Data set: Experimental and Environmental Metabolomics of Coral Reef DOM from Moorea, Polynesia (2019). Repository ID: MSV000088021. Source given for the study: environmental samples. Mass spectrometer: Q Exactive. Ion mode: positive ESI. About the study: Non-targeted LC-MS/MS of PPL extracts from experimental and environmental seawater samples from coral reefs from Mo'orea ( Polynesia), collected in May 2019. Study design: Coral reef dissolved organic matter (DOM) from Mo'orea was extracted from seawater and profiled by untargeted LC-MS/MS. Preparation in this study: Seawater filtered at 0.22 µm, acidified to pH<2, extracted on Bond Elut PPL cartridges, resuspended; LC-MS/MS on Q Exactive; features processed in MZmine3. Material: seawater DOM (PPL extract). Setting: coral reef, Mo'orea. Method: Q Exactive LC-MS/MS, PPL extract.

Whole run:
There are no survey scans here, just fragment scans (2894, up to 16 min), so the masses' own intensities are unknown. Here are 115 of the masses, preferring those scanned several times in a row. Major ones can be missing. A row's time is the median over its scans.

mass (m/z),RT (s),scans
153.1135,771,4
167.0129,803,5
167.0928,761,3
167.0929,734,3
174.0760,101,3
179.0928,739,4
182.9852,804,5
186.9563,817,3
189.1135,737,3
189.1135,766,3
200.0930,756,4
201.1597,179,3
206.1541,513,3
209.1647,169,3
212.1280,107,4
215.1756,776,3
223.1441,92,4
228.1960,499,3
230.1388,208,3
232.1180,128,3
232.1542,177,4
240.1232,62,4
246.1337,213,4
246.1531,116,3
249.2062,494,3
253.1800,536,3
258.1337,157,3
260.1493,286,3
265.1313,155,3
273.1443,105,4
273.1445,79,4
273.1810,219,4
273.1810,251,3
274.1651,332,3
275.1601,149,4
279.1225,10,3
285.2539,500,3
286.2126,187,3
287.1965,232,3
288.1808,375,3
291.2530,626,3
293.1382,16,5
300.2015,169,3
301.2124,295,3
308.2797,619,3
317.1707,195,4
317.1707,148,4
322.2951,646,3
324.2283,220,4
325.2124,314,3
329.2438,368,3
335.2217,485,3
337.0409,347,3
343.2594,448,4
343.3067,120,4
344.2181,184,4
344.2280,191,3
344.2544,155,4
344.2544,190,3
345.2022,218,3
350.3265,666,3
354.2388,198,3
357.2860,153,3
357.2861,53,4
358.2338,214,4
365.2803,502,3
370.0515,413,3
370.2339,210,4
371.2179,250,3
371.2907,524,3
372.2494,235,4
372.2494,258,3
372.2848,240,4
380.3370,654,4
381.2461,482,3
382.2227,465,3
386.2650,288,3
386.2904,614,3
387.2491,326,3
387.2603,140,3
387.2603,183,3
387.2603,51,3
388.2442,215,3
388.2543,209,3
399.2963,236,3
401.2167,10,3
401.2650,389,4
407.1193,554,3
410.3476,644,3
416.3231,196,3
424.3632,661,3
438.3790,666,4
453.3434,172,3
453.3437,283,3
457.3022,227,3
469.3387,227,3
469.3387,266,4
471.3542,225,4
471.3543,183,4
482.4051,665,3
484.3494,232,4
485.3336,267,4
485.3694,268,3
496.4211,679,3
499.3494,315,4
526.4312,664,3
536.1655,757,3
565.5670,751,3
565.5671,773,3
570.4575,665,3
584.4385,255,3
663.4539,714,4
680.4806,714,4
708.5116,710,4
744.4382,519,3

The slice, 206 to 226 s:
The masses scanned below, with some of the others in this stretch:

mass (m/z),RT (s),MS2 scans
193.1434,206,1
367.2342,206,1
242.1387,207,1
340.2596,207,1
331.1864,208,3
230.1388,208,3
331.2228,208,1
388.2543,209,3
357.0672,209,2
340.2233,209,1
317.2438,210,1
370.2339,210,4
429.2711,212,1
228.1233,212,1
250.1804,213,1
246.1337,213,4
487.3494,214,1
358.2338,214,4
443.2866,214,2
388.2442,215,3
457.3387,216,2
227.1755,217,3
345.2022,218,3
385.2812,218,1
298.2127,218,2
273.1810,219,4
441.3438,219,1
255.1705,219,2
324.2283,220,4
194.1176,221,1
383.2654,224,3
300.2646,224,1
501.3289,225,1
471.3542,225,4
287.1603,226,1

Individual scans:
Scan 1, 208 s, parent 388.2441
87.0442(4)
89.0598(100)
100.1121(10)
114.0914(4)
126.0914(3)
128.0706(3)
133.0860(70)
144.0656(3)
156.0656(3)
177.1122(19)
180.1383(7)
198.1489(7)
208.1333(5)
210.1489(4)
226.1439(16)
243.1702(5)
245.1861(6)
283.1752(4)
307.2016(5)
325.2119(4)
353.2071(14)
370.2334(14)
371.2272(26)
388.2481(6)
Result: Formula C18H33N3O6 ([M+H]+), rings plus double bonds: 4. No structure assigned.
Annotated peaks:
87.0442 = C4H7O2+
89.0598 = C4H9O2+
100.1121 = C6H14N+
133.0860 = C6H13O3+
177.1122 = C8H17O4+
180.1383 = C11H18NO+
198.1489 = C11H20NO2+
208.1333 = C12H18NO2+
210.1489 = C12H20NO2+
226.1439 = C12H20NO3+
243.1702 = C12H23N2O3+
245.1861 = C12H25N2O3+
307.2016 = C17H27N2O3+
353.2071 = C18H29N2O5+
370.2334 = C18H32N3O5+
388.2481 = C18H34N3O6+ (precursor)

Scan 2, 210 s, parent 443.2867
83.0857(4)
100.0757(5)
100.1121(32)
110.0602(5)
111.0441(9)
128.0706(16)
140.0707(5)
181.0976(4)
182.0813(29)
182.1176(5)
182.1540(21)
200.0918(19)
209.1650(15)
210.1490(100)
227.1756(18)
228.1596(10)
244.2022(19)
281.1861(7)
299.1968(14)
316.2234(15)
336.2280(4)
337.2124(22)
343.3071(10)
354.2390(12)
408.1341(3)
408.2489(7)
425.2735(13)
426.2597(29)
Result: C21H39N4O6+; most likely C21H38N4O6 as [M+H]+. No structure assigned. Class: Carboxylic acids and derivatives.
Annotated peaks:
100.0757 = C5H10NO+
100.1121 = C6H14N+
110.0602 = C6H8NO+
111.0441 = C6H7O2+
140.0707 = C7H10NO2+
182.0813 = C9H12NO3+
182.1176 = C10H16NO2+
182.1540 = C11H20NO+
200.0918 = C9H14NO4+
209.1650 = C12H21N2O+
210.1490 = C12H20NO2+
227.1756 = C12H23N2O2+
228.1596 = C12H22NO3+
244.2022 = C12H26N3O2+
281.1861 = C15H25N2O3+
299.1968 = C15H27N2O4+
316.2234 = C15H30N3O4+
336.2280 = C18H30N3O3+
337.2124 = C18H29N2O4+
343.3071 = C18H39N4O2+
354.2390 = C18H32N3O4+
408.2489 = C21H34N3O5+
426.2597 = C21H36N3O6+

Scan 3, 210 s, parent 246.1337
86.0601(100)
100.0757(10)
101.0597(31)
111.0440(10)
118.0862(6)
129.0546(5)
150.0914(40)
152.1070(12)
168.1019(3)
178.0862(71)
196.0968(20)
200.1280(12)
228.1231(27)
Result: C11H20NO5+; most likely C11H19NO5 as [M+H]+. No structure assigned.
Chance of each structure for C11H19NO5 [M+H]+:
6-[(4-methoxy-4-oxobutyl)amino]-6-oxohexanoic acid, COC(=O)CCCNC(=O)CCCCC(=O)O (0.17)
something else (0.83)
Annotated peaks:
86.0601 = C4H8NO+
100.0757 = C5H10NO+
101.0597 = C5H9O2+
111.0440 = C6H7O2+
118.0862 = C5H12NO2+
129.0546 = C6H9O3+
150.0914 = C9H12NO+
152.1070 = C9H14NO+
178.0862 = C10H12NO2+
196.0968 = C10H14NO3+
200.1280 = C10H18NO3+
228.1231 = C11H18NO4+

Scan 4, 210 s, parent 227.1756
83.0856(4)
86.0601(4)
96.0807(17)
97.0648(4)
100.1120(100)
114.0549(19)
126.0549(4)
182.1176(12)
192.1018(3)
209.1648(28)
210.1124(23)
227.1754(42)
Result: Composition C12H23N2O2+; not identified further.
Annotated peaks:
83.0856 = C6H11+
86.0601 = C4H8NO+
96.0807 = C6H10N+
100.1120 = C6H14N+
114.0549 = C5H8NO2+
126.0549 = C6H8NO2+
182.1176 = C10H16NO2+
209.1648 = C12H21N2O+
227.1754 = C12H23N2O2+ (precursor)

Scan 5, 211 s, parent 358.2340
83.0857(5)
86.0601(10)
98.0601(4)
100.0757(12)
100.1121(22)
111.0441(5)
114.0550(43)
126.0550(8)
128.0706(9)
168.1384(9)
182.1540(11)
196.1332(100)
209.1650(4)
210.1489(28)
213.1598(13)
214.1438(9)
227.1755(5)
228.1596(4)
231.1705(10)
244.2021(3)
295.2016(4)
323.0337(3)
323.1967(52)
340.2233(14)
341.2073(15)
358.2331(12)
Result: C17H32N3O5+; most likely C17H31N3O5 as [M+H]+. No structure assigned.
Annotated peaks:
83.0857 = C6H11+
86.0601 = C4H8NO+
98.0601 = C5H8NO+
100.0757 = C5H10NO+
100.1121 = C6H14N+
111.0441 = C6H7O2+
114.0550 = C5H8NO2+
126.0550 = C6H8NO2+
168.1384 = C10H18NO+
182.1540 = C11H20NO+
196.1332 = C11H18NO2+
209.1650 = C12H21N2O+
210.1489 = C12H20NO2+
213.1598 = C11H21N2O2+
214.1438 = C11H20NO3+
227.1755 = C12H23N2O2+
231.1705 = C11H23N2O3+
295.2016 = C16H27N2O3+
323.1967 = C17H27N2O4+
340.2233 = C17H30N3O4+
341.2073 = C17H29N2O5+
358.2331 = C17H32N3O5+ (precursor)

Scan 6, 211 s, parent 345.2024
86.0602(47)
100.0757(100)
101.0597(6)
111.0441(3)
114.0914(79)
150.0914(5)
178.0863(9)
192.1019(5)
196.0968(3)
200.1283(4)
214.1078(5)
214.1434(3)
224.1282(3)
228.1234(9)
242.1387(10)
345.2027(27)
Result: C16H29N2O6+; most likely C16H28N2O6 as [M+H]+. No structure assigned.
Chance of each structure for C16H28N2O6 [M+H]+:
O=C(O)CCCNC(=O)CCCCCCC(=O)NCCCC(=O)O (0.15)
O=C(O)CCCCCNC(=O)CCCCC(=O)NCCCC(=O)O (in silico) (0.14)
something else (0.71)
Annotated peaks:
86.0602 = C4H8NO+
100.0757 = C5H10NO+
101.0597 = C5H9O2+
114.0914 = C6H12NO+
150.0914 = C9H12NO+
178.0863 = C10H12NO2+
214.1078 = C10H16NO4+
228.1234 = C11H18NO4+
242.1387 = C12H20NO4+
345.2027 = C16H29N2O6+ (precursor)

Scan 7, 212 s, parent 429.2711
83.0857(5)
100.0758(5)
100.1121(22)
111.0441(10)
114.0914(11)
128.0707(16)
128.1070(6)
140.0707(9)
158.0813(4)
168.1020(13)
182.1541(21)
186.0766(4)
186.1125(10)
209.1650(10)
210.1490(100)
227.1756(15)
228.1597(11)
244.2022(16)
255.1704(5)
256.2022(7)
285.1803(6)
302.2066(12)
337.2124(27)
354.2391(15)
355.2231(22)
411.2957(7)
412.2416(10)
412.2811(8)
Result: C20H37N4O6+; most likely C20H36N4O6 as [M+H]+. No structure assigned.
Annotated peaks:
83.0857 = C6H11+
100.0758 = C5H10NO+
100.1121 = C6H14N+
111.0441 = C6H7O2+
114.0914 = C6H12NO+
128.1070 = C7H14NO+
140.0707 = C7H10NO2+
168.1020 = C9H14NO2+
182.1541 = C11H20NO+
186.0766 = C8H12NO4+
186.1125 = C9H16NO3+
209.1650 = C12H21N2O+
210.1490 = C12H20NO2+
227.1756 = C12H23N2O2+
228.1597 = C12H22NO3+
244.2022 = C12H26N3O2+
255.1704 = C13H23N2O3+
256.2022 = C13H26N3O2+
285.1803 = C14H25N2O4+
337.2124 = C18H29N2O4+
354.2391 = C18H32N3O4+
355.2231 = C18H31N2O5+

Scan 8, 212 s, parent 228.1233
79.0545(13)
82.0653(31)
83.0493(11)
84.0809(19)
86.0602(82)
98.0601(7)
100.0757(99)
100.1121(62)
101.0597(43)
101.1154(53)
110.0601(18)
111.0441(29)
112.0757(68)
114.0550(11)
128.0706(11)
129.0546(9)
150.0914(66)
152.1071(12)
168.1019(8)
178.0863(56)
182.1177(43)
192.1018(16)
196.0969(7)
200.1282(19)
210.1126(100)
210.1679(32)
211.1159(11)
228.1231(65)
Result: Composition C11H18NO4+; not identified further.
Annotated peaks:
79.0545 = C6H7+
82.0653 = C5H8N+
83.0493 = C5H7O+
84.0809 = C5H10N+
86.0602 = C4H8NO+
98.0601 = C5H8NO+
100.0757 = C5H10NO+
100.1121 = C6H14N+
101.0597 = C5H9O2+
110.0601 = C6H8NO+
111.0441 = C6H7O2+
112.0757 = C6H10NO+
114.0550 = C5H8NO2+
129.0546 = C6H9O3+
150.0914 = C9H12NO+
152.1071 = C9H14NO+
168.1019 = C9H14NO2+
178.0863 = C10H12NO2+
182.1177 = C10H16NO2+
192.1018 = C11H14NO2+
196.0969 = C10H14NO3+
200.1282 = C10H18NO3+
210.1126 = C11H16NO3+
228.1231 = C11H18NO4+ (precursor)

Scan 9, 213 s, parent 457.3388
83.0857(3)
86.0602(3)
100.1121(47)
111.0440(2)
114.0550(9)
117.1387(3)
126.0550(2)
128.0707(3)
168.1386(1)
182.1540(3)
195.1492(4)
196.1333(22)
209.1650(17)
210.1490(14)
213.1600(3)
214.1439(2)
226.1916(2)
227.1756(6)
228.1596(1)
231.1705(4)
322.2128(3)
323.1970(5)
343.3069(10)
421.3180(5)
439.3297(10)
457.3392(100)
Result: C23H45N4O5+; most likely C23H44N4O5 as [M+H]+. No structure assigned.
Annotated peaks:
83.0857 = C6H11+
86.0602 = C4H8NO+
100.1121 = C6H14N+
114.0550 = C5H8NO2+
117.1387 = C6H17N2+
182.1540 = C11H20NO+
195.1492 = C11H19N2O+
196.1333 = C11H18NO2+
209.1650 = C12H21N2O+
210.1490 = C12H20NO2+
213.1600 = C11H21N2O2+
226.1916 = C12H24N3O+
227.1756 = C12H23N2O2+
231.1705 = C11H23N2O3+
343.3069 = C18H39N4O2+
421.3180 = C23H41N4O3+
457.3392 = C23H45N4O5+ (precursor)

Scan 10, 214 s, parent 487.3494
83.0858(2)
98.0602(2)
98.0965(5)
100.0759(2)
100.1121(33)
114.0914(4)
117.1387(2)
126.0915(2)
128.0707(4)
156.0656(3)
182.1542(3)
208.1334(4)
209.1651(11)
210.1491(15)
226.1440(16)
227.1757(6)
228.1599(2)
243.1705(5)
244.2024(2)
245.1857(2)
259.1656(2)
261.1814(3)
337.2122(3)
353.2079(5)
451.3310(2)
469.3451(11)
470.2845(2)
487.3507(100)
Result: Composition C24H47N4O6+; not identified further. This ion alone may not settle the call.
Annotated peaks:
83.0858 = C6H11+
98.0602 = C5H8NO+
98.0965 = C6H12N+
100.0759 = C5H10NO+
100.1121 = C6H14N+
114.0914 = C6H12NO+
117.1387 = C6H17N2+
126.0915 = C7H12NO+
156.0656 = C7H10NO3+
182.1542 = C11H20NO+
208.1334 = C12H18NO2+
209.1651 = C12H21N2O+
210.1491 = C12H20NO2+
226.1440 = C12H20NO3+
227.1757 = C12H23N2O2+
228.1599 = C12H22NO3+
243.1705 = C12H23N2O3+
244.2024 = C12H26N3O2+
245.1857 = C12H25N2O3+
259.1656 = C12H23N2O4+
261.1814 = C12H25N2O4+
487.3507 = C24H47N4O6+ (precursor)

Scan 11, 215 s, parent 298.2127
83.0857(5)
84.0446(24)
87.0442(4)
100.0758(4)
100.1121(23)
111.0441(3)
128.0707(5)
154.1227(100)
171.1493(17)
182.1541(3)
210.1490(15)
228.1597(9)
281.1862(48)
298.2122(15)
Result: C15H28N3O3+; most likely C15H27N3O3 as [M+H]+. No structure assigned.
Annotated peaks:
83.0857 = C6H11+
84.0446 = C4H6NO+
87.0442 = C4H7O2+
100.1121 = C6H14N+
154.1227 = C9H16NO+
171.1493 = C9H19N2O+
210.1490 = C12H20NO2+
228.1597 = C12H22NO3+
281.1862 = C15H25N2O3+
298.2122 = C15H28N3O3+ (precursor)

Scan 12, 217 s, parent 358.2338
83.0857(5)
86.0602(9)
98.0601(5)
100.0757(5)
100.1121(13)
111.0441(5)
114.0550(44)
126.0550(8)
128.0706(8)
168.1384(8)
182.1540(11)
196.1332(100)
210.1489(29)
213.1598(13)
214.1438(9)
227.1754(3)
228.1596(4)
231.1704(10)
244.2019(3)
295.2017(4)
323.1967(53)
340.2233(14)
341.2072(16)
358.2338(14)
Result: C17H32N3O5+; most likely C17H31N3O5 as [M+H]+. No structure assigned.
Annotated peaks:
83.0857 = C6H11+
86.0602 = C4H8NO+
98.0601 = C5H8NO+
100.0757 = C5H10NO+
100.1121 = C6H14N+
111.0441 = C6H7O2+
114.0550 = C5H8NO2+
126.0550 = C6H8NO2+
168.1384 = C10H18NO+
182.1540 = C11H20NO+
196.1332 = C11H18NO2+
210.1489 = C12H20NO2+
213.1598 = C11H21N2O2+
214.1438 = C11H20NO3+
231.1704 = C11H23N2O3+
295.2017 = C16H27N2O3+
323.1967 = C17H27N2O4+
340.2233 = C17H30N3O4+
341.2072 = C17H29N2O5+
358.2338 = C17H32N3O5+ (precursor)

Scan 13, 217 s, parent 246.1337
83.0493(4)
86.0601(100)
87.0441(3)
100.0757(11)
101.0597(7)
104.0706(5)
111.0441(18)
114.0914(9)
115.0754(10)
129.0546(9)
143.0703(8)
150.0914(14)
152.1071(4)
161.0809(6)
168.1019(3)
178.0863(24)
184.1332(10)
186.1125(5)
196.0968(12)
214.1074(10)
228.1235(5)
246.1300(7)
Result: C11H20NO5+; most likely C11H19NO5 as [M+H]+. No structure assigned.
Chance of each structure for C11H19NO5 [M+H]+:
O=C(O)CCCCCC(=O)NCCCC(=O)O (in silico) (0.20)
something else (0.80)
Annotated peaks:
86.0601 = C4H8NO+
100.0757 = C5H10NO+
101.0597 = C5H9O2+
104.0706 = C4H10NO2+
111.0441 = C6H7O2+
114.0914 = C6H12NO+
115.0754 = C6H11O2+
129.0546 = C6H9O3+
143.0703 = C7H11O3+
150.0914 = C9H12NO+
152.1071 = C9H14NO+
161.0809 = C7H13O4+
178.0863 = C10H12NO2+
184.1332 = C10H18NO2+
186.1125 = C9H16NO3+
196.0968 = C10H14NO3+
214.1074 = C10H16NO4+
228.1235 = C11H18NO4+

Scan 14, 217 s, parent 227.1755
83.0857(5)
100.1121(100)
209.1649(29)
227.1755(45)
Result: Composition C12H23N2O2+; not identified further. Possibly formed in the source.
Annotated peaks:
83.0857 = C6H11+
100.1121 = C6H14N+
209.1649 = C12H21N2O+
227.1755 = C12H23N2O2+ (precursor)

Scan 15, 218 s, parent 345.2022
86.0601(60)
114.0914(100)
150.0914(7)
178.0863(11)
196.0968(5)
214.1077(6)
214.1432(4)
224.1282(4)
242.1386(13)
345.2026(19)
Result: C16H29N2O6+; most likely C16H28N2O6 as [M+H]+. No structure assigned.
Chance of each structure for C16H28N2O6 [M+H]+:
O=C(O)CCCNC(=O)CCCCCCC(=O)NCCCC(=O)O (0.15)
O=C(O)CCCCCNC(=O)CCCCC(=O)NCCCC(=O)O (in silico) (0.14)
something else (0.71)
Annotated peaks:
86.0601 = C4H8NO+
114.0914 = C6H12NO+
150.0914 = C9H12NO+
178.0863 = C10H12NO2+
196.0968 = C10H14NO3+
214.1077 = C10H16NO4+
214.1432 = C11H20NO3+
242.1386 = C12H20NO4+
345.2026 = C16H29N2O6+ (precursor)

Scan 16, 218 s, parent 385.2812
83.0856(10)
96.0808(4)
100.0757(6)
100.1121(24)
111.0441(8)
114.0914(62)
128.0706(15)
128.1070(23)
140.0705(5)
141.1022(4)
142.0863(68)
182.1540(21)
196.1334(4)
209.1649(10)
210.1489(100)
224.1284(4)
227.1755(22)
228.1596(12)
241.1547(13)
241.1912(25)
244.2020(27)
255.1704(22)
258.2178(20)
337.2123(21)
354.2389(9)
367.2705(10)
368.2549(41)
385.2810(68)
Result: C19H37N4O4+; most likely C19H36N4O4 as [M+H]+. No structure assigned.
Annotated peaks:
83.0856 = C6H11+
96.0808 = C6H10N+
100.0757 = C5H10NO+
100.1121 = C6H14N+
111.0441 = C6H7O2+
114.0914 = C6H12NO+
128.1070 = C7H14NO+
140.0705 = C7H10NO2+
141.1022 = C7H13N2O+
142.0863 = C7H12NO2+
182.1540 = C11H20NO+
196.1334 = C11H18NO2+
209.1649 = C12H21N2O+
210.1489 = C12H20NO2+
224.1284 = C12H18NO3+
227.1755 = C12H23N2O2+
228.1596 = C12H22NO3+
241.1547 = C12H21N2O3+
241.1912 = C13H25N2O2+
244.2020 = C12H26N3O2+
255.1704 = C13H23N2O3+
258.2178 = C13H28N3O2+
354.2389 = C18H32N3O4+
367.2705 = C19H35N4O3+
368.2549 = C19H34N3O4+
385.2810 = C19H37N4O4+ (precursor)

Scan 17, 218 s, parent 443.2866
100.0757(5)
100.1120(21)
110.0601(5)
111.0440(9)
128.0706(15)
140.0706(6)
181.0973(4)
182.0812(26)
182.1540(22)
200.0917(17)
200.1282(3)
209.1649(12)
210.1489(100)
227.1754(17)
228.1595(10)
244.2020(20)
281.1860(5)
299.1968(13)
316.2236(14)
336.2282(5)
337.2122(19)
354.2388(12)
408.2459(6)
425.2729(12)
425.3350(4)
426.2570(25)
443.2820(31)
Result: C21H39N4O6+; most likely C21H38N4O6 as [M+H]+. No structure assigned. Class: Carboxylic acids and derivatives.
Annotated peaks:
100.0757 = C5H10NO+
100.1120 = C6H14N+
110.0601 = C6H8NO+
111.0440 = C6H7O2+
140.0706 = C7H10NO2+
182.0812 = C9H12NO3+
182.1540 = C11H20NO+
200.0917 = C9H14NO4+
209.1649 = C12H21N2O+
210.1489 = C12H20NO2+
227.1754 = C12H23N2O2+
228.1595 = C12H22NO3+
244.2020 = C12H26N3O2+
281.1860 = C15H25N2O3+
299.1968 = C15H27N2O4+
316.2236 = C15H30N3O4+
336.2282 = C18H30N3O3+
337.2122 = C18H29N2O4+
354.2388 = C18H32N3O4+
443.2820 = C21H39N4O6+ (precursor)

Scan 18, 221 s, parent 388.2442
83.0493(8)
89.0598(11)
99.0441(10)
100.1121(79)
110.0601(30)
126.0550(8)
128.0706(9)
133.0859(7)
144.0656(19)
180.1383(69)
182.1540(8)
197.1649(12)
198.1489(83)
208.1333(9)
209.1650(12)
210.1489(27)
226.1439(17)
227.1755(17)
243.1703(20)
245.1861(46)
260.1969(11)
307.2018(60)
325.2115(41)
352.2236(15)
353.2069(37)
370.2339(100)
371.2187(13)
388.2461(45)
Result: Composition C18H34N3O6+; not identified further.
Annotated peaks:
83.0493 = C5H7O+
89.0598 = C4H9O2+
99.0441 = C5H7O2+
100.1121 = C6H14N+
110.0601 = C6H8NO+
126.0550 = C6H8NO2+
133.0859 = C6H13O3+
144.0656 = C6H10NO3+
180.1383 = C11H18NO+
182.1540 = C11H20NO+
197.1649 = C11H21N2O+
198.1489 = C11H20NO2+
208.1333 = C12H18NO2+
209.1650 = C12H21N2O+
210.1489 = C12H20NO2+
226.1439 = C12H20NO3+
227.1755 = C12H23N2O2+
243.1703 = C12H23N2O3+
245.1861 = C12H25N2O3+
260.1969 = C12H26N3O3+
307.2018 = C17H27N2O3+
325.2115 = C17H29N2O4+
352.2236 = C18H30N3O4+
353.2069 = C18H29N2O5+
370.2339 = C18H32N3O5+
371.2187 = C18H31N2O6+
388.2461 = C18H34N3O6+ (precursor)

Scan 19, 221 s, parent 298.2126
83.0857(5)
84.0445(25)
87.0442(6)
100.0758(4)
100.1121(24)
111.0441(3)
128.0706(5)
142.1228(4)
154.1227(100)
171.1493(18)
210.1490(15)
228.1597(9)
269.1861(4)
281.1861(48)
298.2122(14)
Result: C15H28N3O3+; most likely C15H27N3O3 as [M+H]+. No structure assigned.
Annotated peaks:
83.0857 = C6H11+
84.0445 = C4H6NO+
87.0442 = C4H7O2+
100.0758 = C5H10NO+
100.1121 = C6H14N+
154.1227 = C9H16NO+
171.1493 = C9H19N2O+
210.1490 = C12H20NO2+
228.1597 = C12H22NO3+
281.1861 = C15H25N2O3+
298.2122 = C15H28N3O3+ (precursor)

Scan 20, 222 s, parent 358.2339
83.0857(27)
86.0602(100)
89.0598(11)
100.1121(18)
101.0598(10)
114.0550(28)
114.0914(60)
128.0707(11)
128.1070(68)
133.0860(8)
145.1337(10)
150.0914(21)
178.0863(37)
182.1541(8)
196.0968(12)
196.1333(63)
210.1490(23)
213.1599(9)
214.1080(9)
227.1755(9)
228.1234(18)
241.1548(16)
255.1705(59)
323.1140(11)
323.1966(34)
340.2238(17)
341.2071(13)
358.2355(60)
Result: Composition C17H32N3O5+; not identified further.
Annotated peaks:
83.0857 = C6H11+
86.0602 = C4H8NO+
100.1121 = C6H14N+
101.0598 = C5H9O2+
114.0550 = C5H8NO2+
114.0914 = C6H12NO+
128.1070 = C7H14NO+
145.1337 = C7H17N2O+
150.0914 = C9H12NO+
178.0863 = C10H12NO2+
182.1541 = C11H20NO+
196.0968 = C10H14NO3+
196.1333 = C11H18NO2+
210.1490 = C12H20NO2+
213.1599 = C11H21N2O2+
214.1080 = C10H16NO4+
227.1755 = C12H23N2O2+
228.1234 = C11H18NO4+
241.1548 = C12H21N2O3+
255.1705 = C13H23N2O3+
323.1966 = C17H27N2O4+
340.2238 = C17H30N3O4+
341.2071 = C17H29N2O5+
358.2355 = C17H32N3O5+ (precursor)

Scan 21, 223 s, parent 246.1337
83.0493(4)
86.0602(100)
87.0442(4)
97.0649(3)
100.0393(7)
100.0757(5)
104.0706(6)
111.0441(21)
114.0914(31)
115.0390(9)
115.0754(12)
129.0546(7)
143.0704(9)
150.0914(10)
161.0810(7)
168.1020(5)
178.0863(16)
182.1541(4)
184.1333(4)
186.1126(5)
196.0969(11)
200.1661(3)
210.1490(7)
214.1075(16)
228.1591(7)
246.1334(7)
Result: C11H20NO5+; most likely C11H19NO5 as [M+H]+. No structure assigned.
Chance of each structure for C11H19NO5 [M+H]+:
O=C(O)CCCCCC(=O)NCCCC(=O)O (in silico) (0.20)
something else (0.80)
Annotated peaks:
83.0493 = C5H7O+
86.0602 = C4H8NO+
100.0393 = C4H6NO2+
100.0757 = C5H10NO+
104.0706 = C4H10NO2+
111.0441 = C6H7O2+
114.0914 = C6H12NO+
115.0390 = C5H7O3+
115.0754 = C6H11O2+
129.0546 = C6H9O3+
143.0704 = C7H11O3+
150.0914 = C9H12NO+
161.0810 = C7H13O4+
168.1020 = C9H14NO2+
178.0863 = C10H12NO2+
184.1333 = C10H18NO2+
186.1126 = C9H16NO3+
196.0969 = C10H14NO3+
214.1075 = C10H16NO4+
246.1334 = C11H20NO5+ (precursor)

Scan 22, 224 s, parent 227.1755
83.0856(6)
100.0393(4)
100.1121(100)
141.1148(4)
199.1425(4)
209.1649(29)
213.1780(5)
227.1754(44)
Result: Composition C12H23N2O2+; not identified further.
Annotated peaks:
83.0856 = C6H11+
100.1121 = C6H14N+
209.1649 = C12H21N2O+
227.1754 = C12H23N2O2+ (precursor)

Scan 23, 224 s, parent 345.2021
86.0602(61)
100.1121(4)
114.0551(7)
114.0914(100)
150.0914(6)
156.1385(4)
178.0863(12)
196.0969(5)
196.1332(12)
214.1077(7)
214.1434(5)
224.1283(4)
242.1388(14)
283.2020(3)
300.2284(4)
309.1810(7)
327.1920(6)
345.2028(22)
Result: C16H29N2O6+; most likely C16H28N2O6 as [M+H]+. No structure assigned.
Chance of each structure for C16H28N2O6 [M+H]+:
O=C(O)CCCNC(=O)CCCCCCC(=O)NCCCC(=O)O (0.15)
O=C(O)CCCCCNC(=O)CCCCC(=O)NCCCC(=O)O (in silico) (0.14)
something else (0.71)
Annotated peaks:
86.0602 = C4H8NO+
114.0551 = C5H8NO2+
114.0914 = C6H12NO+
150.0914 = C9H12NO+
178.0863 = C10H12NO2+
196.0969 = C10H14NO3+
196.1332 = C11H18NO2+
214.1077 = C10H16NO4+
214.1434 = C11H20NO3+
224.1283 = C12H18NO3+
242.1388 = C12H20NO4+
309.1810 = C16H25N2O4+
327.1920 = C16H27N2O5+
345.2028 = C16H29N2O6+ (precursor)

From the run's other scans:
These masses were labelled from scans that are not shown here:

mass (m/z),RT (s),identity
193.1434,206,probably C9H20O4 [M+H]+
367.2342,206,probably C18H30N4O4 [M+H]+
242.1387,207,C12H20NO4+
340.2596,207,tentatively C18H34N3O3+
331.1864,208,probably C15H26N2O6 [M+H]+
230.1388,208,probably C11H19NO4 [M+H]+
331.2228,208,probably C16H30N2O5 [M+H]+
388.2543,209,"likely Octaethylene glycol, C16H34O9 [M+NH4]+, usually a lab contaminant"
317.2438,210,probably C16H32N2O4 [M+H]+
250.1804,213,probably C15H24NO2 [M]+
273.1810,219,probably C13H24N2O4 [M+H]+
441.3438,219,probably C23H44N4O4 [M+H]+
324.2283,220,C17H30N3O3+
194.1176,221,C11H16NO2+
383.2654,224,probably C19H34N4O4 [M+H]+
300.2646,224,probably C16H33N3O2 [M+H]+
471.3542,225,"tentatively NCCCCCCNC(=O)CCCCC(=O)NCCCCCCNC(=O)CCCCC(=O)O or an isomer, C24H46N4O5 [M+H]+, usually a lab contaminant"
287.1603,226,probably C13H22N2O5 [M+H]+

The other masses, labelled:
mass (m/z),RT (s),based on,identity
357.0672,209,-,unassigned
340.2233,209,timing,probably [M+H-H2O]+ of the molecule that gives 358.2338 (C17H31N3O5)
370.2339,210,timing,probably [M+H-H2O]+ of the molecule that gives 388.2442 (C18H33N3O6)
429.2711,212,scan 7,probably C20H36N4O6 [M+H]+
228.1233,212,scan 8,C11H18NO4+
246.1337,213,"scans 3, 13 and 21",probably C11H19NO5 [M+H]+
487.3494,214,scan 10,probably C24H47N4O6+
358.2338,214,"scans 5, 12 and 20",probably C17H31N3O5 [M+H]+
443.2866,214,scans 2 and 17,probably C21H38N4O6 [M+H]+
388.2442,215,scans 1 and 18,probably C18H33N3O6 [M+H]+
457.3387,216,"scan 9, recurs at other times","probably C23H44N4O5 [M+H]+ (perhaps background, or a peak's tail)"
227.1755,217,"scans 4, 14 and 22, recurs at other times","C12H23N2O2+ (perhaps background, or a peak's tail)"
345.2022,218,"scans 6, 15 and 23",probably C16H28N2O6 [M+H]+
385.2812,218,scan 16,probably C19H36N4O4 [M+H]+
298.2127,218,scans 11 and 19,probably C15H27N3O3 [M+H]+
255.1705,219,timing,probably [M+H-H2O]+ of the molecule that gives 273.1810 (C13H24N2O4)
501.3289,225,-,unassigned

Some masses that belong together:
- At 214 s, 2 masses probably come from one molecule, C17H31N3O5: 358.2338 [M+H]+ and 340.2233 [M+H-H2O]+.
- At 215 s, 2 masses probably come from one molecule, C18H33N3O6: 388.2442 [M+H]+ and 370.2339 [M+H-H2O]+.
- At 219 s, 2 masses probably come from one molecule, C13H24N2O4: 273.1810 [M+H]+ and 255.1705 [M+H-H2O]+.